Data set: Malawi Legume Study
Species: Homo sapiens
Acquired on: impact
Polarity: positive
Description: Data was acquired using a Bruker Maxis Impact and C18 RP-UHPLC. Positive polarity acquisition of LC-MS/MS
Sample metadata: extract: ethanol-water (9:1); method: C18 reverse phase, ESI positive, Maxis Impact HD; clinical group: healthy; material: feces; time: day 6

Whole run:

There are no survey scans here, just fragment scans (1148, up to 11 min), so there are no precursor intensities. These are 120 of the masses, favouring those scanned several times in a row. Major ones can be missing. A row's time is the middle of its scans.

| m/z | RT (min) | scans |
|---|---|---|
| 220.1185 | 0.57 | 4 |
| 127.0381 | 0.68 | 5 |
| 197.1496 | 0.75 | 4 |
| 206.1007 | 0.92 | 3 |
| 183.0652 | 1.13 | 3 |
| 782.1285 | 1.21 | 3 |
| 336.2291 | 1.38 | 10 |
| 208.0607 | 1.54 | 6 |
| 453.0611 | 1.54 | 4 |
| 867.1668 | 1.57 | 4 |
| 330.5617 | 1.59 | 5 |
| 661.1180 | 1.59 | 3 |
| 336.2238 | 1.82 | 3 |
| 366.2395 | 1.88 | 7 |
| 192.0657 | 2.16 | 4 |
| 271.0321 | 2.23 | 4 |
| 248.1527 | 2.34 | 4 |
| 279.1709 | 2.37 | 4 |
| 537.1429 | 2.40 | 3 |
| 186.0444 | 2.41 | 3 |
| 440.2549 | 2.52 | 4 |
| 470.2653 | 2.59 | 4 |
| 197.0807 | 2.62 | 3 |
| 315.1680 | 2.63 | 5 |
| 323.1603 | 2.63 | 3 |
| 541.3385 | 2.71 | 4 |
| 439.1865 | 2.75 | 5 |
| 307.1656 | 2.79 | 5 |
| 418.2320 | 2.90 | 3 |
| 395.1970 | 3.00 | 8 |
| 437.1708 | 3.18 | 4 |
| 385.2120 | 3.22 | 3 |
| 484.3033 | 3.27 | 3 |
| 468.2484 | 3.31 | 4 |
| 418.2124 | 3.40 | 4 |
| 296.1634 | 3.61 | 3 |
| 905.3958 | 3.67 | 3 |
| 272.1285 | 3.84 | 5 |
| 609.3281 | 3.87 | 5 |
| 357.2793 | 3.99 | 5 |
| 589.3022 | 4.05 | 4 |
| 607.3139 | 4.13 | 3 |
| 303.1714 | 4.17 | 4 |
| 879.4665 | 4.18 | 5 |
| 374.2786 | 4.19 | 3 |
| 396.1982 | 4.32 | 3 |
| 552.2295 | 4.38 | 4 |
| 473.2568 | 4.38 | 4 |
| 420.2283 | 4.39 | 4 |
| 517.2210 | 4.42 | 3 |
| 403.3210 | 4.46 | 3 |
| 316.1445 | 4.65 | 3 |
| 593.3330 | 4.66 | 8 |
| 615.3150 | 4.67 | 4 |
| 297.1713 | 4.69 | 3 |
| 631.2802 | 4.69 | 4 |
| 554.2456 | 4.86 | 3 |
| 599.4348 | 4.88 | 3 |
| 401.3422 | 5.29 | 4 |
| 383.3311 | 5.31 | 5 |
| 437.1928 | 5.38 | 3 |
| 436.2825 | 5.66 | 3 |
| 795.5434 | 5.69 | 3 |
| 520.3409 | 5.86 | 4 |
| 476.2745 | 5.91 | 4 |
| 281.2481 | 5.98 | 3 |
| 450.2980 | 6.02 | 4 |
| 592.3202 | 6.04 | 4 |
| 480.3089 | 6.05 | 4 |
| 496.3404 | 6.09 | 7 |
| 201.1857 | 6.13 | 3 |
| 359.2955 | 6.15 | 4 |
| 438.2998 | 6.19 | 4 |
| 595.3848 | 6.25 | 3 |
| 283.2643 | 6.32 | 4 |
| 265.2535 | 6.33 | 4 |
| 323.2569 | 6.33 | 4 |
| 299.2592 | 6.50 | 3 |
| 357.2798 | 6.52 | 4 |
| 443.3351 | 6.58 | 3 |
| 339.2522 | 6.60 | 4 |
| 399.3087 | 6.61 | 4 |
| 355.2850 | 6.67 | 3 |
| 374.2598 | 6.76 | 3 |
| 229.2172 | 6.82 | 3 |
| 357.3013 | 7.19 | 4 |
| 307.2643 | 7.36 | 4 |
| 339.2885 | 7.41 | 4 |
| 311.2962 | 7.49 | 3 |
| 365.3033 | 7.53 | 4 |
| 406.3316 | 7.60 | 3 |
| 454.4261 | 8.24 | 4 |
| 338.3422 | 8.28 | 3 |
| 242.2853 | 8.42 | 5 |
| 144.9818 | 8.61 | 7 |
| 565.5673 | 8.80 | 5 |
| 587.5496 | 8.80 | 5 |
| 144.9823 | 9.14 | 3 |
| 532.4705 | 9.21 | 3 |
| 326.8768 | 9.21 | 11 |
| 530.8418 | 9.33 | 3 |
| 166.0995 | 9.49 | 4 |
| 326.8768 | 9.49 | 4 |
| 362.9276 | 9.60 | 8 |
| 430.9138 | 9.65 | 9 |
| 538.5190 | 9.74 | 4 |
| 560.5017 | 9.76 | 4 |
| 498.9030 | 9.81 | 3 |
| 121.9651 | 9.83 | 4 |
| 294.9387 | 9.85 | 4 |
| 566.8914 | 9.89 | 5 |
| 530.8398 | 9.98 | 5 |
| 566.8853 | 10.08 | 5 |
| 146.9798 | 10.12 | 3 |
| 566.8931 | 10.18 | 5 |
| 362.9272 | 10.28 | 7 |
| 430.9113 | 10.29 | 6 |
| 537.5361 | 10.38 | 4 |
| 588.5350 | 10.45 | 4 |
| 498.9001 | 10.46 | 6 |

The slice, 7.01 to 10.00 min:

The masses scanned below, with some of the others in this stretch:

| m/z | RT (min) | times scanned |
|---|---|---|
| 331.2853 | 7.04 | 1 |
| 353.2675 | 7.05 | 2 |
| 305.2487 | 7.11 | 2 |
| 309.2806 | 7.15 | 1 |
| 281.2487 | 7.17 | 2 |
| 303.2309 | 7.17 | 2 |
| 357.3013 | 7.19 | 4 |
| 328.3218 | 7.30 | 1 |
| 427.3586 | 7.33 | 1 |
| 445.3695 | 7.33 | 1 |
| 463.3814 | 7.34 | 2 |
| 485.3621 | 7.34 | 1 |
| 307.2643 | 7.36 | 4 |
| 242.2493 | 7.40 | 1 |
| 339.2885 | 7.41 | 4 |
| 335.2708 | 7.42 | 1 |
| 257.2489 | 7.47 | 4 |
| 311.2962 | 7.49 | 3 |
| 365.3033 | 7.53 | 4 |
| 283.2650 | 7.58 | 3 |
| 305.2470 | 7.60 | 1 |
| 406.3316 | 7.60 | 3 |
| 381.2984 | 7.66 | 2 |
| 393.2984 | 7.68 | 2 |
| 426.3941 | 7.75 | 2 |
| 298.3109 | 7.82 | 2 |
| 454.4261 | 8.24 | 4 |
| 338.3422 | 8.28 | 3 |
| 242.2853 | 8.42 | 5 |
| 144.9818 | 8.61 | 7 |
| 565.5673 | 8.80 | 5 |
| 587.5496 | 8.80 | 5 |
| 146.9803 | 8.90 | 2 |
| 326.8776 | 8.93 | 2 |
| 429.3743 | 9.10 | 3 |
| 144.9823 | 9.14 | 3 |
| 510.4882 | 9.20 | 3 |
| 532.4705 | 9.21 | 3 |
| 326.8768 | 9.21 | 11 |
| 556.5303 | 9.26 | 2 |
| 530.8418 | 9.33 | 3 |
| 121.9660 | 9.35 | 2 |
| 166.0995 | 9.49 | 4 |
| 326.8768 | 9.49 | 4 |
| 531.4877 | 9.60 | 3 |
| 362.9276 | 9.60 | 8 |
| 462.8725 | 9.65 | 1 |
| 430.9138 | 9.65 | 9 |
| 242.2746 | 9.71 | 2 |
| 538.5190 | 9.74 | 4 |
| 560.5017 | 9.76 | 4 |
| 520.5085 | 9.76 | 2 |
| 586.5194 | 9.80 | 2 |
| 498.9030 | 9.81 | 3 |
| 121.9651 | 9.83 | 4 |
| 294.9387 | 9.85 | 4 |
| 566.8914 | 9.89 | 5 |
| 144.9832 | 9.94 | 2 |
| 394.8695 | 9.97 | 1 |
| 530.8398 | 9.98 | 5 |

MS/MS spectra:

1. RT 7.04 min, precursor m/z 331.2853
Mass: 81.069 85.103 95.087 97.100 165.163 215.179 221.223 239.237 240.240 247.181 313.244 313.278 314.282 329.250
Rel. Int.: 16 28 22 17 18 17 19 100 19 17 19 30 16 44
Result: Ion formula C19H39O4+; adduct and structure open.
Peak assignments: m/z 239.237 C16H31O+ (loss of C3H8O3); m/z 215.179 C16H23+; m/z 165.163 C12H21+; m/z 97.100 C7H13+; m/z 95.087 C7H11+; m/z 81.069 C6H9+

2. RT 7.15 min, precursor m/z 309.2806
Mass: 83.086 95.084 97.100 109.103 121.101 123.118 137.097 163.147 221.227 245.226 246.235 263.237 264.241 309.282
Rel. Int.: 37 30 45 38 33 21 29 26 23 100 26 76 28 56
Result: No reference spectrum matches. No formula scored well. Neutral losses: C2H6O to 263.237. Fragments with one fitting formula: 137.097 C9H13O+, 121.101 C9H13+, 83.086 C6H11+.

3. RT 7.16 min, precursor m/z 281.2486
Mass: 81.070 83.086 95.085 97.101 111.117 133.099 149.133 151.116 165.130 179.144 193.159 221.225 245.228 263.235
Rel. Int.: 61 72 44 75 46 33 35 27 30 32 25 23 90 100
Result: C18H33O2+; most likely C18H32O2 as [M+H]+. No structure assigned. Likely class: Fatty Acyls.
Peak assignments: m/z 245.228 C18H29+ (loss of 2 H2O); m/z 221.225 C16H29+ (loss of C2H4O2); m/z 193.159 C13H21O+ (loss of C5H12O); m/z 179.144 C12H19O+ (loss of C6H14O); m/z 149.133 C11H17+ (loss of C7H16O2); m/z 111.117 C8H15+ (loss of C10H18O2); m/z 97.101 C7H13+ (loss of C11H20O2); m/z 95.085 C7H11+ (loss of C11H22O2); m/z 83.086 C6H11+ (loss of C12H22O2); m/z 81.070 C6H9+

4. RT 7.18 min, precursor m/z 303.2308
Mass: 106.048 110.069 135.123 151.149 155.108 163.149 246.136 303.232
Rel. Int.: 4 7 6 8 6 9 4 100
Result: Elutes with scan 3, and the two masses fit one molecule, C18H32O2, as [M+H]+ there and [M+Na]+ here. Tentatively the lipid FA 18:2 (C18H32O2, [M+Na]+). This ion alone may not settle the call.
Peak assignments: m/z 303.232 C18H32NaO2+ (precursor); m/z 163.149 C12H19+ (loss of C6H13NaO2); m/z 151.149 C11H19+ (loss of C7H13NaO2)

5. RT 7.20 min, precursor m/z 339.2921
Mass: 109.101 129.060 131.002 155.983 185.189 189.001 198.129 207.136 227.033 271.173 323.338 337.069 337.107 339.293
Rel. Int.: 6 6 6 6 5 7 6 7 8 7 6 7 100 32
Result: Ion formula C21H39O3+; adduct and structure open. A better scan would help confirm this. Some main peaks are unassigned, so the spectrum may be mixed.

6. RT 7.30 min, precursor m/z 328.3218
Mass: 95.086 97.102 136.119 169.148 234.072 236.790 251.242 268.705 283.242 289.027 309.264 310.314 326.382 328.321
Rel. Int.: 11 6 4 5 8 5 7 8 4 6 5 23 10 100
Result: Best ion formula, uncertain: C20H42NO2+.

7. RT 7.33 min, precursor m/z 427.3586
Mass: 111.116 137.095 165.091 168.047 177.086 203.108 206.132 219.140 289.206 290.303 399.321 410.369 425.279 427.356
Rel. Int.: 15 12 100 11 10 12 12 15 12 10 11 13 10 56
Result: Best ion formula, uncertain: C29H47O2+.
Chance of each structure for C29H46O2 [M+H]+: 0.22 CC(C)=CCCC(C)=CCCC(C)CCCC1(C)CCc2c(C)c(O)c(C)c(C)c2O1; 0.05 C=CC(C(C)CCC=C(C)CCCC(C)C)C1(C)CCc2c(C)c(O)c(C)c(C)c2O1; 0.04 Cc1c(C)c2c(c(C)c1O)CCC(C)(CCCC(C)CC=CC(C)C=CCC(C)C)O2; 0.03 CC(C)=CCCC(C)CCCC(C)=CCCC1(C)CCc2c(C)c(O)c(C)c(C)c2O1 (in silico); 0.66 something else
Peak assignments: m/z 427.356 C29H47O2+ (precursor); m/z 203.108 C13H15O2+; m/z 165.091 C10H13O2+; m/z 137.095 C9H13O+; m/z 111.116 C8H15+

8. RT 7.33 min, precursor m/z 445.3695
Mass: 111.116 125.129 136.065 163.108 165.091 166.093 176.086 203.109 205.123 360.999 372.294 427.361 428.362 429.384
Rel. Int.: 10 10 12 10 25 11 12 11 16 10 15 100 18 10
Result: Best ion formula, uncertain: C29H49O3+.
Peak assignments: m/z 427.361 C29H47O2+ (loss of H2O); m/z 205.123 C13H17O2+; m/z 165.091 C10H13O2+; m/z 111.116 C8H15+

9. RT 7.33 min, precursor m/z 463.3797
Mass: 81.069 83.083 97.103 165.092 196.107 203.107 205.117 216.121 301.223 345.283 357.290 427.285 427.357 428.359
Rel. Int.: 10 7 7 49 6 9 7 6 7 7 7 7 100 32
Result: Ion formula C29H51O4+; adduct and structure open. A better scan would help confirm this.
Peak assignments: m/z 427.357 C29H47O2+ (loss of 2 H2O); m/z 203.107 C13H15O2+; m/z 165.092 C10H13O2+; m/z 81.069 C6H9+

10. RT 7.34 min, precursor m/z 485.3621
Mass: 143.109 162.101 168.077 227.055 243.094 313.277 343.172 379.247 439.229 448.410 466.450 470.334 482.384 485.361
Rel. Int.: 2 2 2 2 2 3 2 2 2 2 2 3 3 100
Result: Best ion formula, uncertain: C31H49O4+. A better scan would help confirm this.

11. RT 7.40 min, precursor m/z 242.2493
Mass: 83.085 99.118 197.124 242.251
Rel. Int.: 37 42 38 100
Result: Best ion formula, uncertain: C15H32NO+. A better scan would help confirm this.
Peak assignments: m/z 99.118 C7H15+ (loss of C8H17NO); m/z 83.085 C6H11+ (loss of C9H21NO)

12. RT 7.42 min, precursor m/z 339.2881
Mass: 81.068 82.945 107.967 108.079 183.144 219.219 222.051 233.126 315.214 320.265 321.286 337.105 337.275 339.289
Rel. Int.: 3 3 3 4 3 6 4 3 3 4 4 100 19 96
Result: Best ion formula, uncertain: C21H39O3+. A better scan would help confirm this.

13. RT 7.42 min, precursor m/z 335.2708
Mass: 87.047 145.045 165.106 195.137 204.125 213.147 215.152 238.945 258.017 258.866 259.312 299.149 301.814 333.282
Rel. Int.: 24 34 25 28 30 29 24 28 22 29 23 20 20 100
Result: Best ion formula, uncertain: C20H35N2O2+. A better scan would help confirm this. Some main peaks are unassigned, so the spectrum may be mixed.

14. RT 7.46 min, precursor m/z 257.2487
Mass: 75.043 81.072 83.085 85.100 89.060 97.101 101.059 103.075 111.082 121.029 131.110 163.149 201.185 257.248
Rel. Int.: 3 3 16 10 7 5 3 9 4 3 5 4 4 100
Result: Likely the lipid FA 16:0 (C16H32O2, [M+H]+).
Peak assignments: m/z 257.248 C16H33O2+ (precursor); m/z 201.185 C12H25O2+ (loss of C4H8); m/z 103.075 C5H11O2+ (loss of C11H22); m/z 101.059 C5H9O2+ (loss of C11H24); m/z 97.101 C7H13+ (loss of C9H20O2); m/z 85.100 C6H13+ (loss of C10H20O2); m/z 83.085 C6H11+ (loss of C10H22O2); m/z 75.043 C3H7O2+ (loss of C13H26)

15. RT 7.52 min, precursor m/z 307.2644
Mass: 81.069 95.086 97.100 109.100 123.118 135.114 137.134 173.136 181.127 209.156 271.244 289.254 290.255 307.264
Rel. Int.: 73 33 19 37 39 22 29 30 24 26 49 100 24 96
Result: Tentatively the lipid FA 20:3 (C20H34O2, [M+H]+).
Peak assignments: m/z 307.264 C20H35O2+ (precursor); m/z 289.254 C20H33O+ (loss of H2O); m/z 137.134 C10H17+ (loss of C10H18O2); m/z 123.118 C9H15+ (loss of C11H20O2); m/z 97.100 C7H13+; m/z 95.086 C7H11+; m/z 81.069 C6H9+

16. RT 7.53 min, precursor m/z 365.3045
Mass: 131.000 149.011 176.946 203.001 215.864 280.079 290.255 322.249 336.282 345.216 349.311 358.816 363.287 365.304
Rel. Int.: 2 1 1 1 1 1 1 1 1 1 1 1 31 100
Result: Best ion formula, uncertain: C23H41O3+. A better scan would help confirm this.

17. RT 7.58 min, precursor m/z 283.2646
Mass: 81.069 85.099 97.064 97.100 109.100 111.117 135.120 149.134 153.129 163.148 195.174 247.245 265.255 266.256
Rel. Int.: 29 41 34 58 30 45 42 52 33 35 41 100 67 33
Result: C18H35O2+; most likely C18H34O2 as [M+H]+. No structure assigned.

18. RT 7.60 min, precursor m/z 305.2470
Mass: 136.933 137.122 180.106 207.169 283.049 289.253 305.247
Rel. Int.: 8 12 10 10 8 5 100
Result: Comes out with scan 17, and the two masses fit one molecule, C18H34O2, as [M+H]+ there and [M+Na]+ here. From this scan alone: Best ion formula, uncertain: C20H33O2+. A better scan would help confirm this.

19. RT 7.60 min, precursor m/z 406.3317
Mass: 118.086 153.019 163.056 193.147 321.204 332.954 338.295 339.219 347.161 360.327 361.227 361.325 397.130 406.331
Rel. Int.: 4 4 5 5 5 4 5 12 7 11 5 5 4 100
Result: Best ion formula, uncertain: C25H44NO3+.

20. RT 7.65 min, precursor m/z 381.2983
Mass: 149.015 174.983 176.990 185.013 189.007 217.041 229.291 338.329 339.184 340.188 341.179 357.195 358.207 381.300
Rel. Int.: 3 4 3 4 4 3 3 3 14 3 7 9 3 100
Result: Best ion formula, uncertain: C23H41O4+. A better scan would help confirm this.

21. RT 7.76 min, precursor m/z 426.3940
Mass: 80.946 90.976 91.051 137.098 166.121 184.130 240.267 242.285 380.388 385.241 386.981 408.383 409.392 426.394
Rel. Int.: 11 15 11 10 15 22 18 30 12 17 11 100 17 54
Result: Best ion formula, uncertain: C26H52NO3+.
Peak assignments: m/z 426.394 C26H52NO3+ (precursor); m/z 408.383 C26H50NO2+ (loss of H2O); m/z 380.388 C25H50NO+ (loss of CH2O2); m/z 242.285 C16H36N+ (loss of C10H16O3)

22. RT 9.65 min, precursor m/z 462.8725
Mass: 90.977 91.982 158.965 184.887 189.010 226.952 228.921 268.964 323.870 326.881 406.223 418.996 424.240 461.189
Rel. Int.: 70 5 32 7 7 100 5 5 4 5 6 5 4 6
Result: Likely salt cluster ion: C7H11O8Cl2Na4K2+.

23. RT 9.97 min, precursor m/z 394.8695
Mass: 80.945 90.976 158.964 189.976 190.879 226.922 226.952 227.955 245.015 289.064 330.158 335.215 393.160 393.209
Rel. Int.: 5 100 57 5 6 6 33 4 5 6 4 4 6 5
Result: Likely inorganic or metal-containing ion.

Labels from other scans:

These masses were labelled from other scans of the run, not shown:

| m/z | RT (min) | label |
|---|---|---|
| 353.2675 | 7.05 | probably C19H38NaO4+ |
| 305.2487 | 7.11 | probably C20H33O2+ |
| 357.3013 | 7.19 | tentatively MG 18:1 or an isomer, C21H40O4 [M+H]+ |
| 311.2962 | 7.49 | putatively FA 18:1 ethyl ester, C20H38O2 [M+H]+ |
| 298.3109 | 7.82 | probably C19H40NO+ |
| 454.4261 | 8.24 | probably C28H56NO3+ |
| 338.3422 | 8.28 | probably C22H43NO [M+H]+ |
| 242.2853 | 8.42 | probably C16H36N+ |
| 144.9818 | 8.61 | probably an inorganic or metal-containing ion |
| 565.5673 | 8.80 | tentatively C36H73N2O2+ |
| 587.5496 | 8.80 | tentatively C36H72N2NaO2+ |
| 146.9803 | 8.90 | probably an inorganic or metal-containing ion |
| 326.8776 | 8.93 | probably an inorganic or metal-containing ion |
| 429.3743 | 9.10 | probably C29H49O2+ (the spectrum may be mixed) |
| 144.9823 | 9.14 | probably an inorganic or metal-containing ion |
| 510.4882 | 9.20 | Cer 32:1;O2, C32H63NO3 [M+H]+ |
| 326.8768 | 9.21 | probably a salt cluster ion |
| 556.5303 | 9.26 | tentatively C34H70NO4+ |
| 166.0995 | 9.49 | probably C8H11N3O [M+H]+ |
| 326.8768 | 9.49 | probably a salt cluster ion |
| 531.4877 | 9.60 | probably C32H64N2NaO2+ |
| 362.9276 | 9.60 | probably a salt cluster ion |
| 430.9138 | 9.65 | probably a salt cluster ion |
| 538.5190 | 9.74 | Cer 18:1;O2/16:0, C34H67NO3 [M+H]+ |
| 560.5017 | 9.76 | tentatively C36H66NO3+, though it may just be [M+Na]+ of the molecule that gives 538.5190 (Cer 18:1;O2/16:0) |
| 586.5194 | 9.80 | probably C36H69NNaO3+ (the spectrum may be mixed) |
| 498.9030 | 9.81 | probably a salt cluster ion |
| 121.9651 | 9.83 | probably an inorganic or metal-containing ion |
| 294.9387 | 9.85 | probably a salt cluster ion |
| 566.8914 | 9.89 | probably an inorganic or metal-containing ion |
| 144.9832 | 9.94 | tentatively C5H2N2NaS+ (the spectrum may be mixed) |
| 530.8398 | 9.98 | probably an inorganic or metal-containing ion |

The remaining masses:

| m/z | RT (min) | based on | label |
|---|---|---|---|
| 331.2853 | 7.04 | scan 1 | C19H39O4+ |
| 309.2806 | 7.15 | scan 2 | unassigned |
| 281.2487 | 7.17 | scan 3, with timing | probably [M+H]+ of the molecule that gives 303.2309 (tentatively FA 18:2) |
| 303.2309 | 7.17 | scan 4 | tentatively FA 18:2, C18H32O2 [M+Na]+ |
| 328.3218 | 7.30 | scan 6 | tentatively C20H42NO2+ |
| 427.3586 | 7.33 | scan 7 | tentatively C29H47O2+ |
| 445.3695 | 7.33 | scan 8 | tentatively C29H49O3+ |
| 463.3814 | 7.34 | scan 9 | probably C29H51O4+ |
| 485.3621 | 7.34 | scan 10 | tentatively C31H49O4+ |
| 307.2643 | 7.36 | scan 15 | tentatively FA 20:3, C20H34O2 [M+H]+ |
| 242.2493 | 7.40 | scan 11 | tentatively C15H32NO+ |
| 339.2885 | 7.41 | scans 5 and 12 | probably C21H39O3+ (the spectrum may be mixed) |
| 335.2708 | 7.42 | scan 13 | tentatively C20H35N2O2+ (the spectrum may be mixed) |
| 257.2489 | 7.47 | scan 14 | likely FA 16:0, C16H32O2 [M+H]+ |
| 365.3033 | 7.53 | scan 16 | tentatively C23H41O3+ |
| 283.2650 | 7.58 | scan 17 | probably C18H34O2 [M+H]+ |
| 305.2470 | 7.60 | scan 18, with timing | tentatively C20H33O2+, though it may just be [M+Na]+ of the molecule that gives 283.2650 (C18H34O2) |
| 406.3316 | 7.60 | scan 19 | tentatively C25H44NO3+ |
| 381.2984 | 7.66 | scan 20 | tentatively C23H41O4+ |
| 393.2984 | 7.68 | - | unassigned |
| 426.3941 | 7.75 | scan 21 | tentatively C26H52NO3+ |
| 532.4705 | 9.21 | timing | probably [M+Na]+ of the molecule that gives 510.4882 (Cer 32:1;O2) |
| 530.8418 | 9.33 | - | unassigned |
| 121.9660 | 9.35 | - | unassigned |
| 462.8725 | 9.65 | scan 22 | probably a salt cluster ion |
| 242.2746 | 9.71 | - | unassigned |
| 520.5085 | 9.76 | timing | probably [M+H-H2O]+ of the molecule that gives 538.5190 (Cer 18:1;O2/16:0) |
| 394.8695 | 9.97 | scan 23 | probably an inorganic or metal-containing ion |

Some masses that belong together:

- At 7.17 min, 2 masses probably come from one molecule, tentatively FA 18:2 (C18H32O2): 303.2309 [M+Na]+ and 281.2487 [M+H]+.
- At 9.20 min, 2 masses probably come from one molecule, Cer 32:1;O2 (C32H63NO3): 510.4882 [M+H]+ and 532.4705 [M+Na]+.
- At 9.74 min, 2 masses probably come from one molecule, Cer 18:1;O2/16:0 (C34H67NO3): 538.5190 [M+H]+ and 520.5085 [M+H-H2O]+.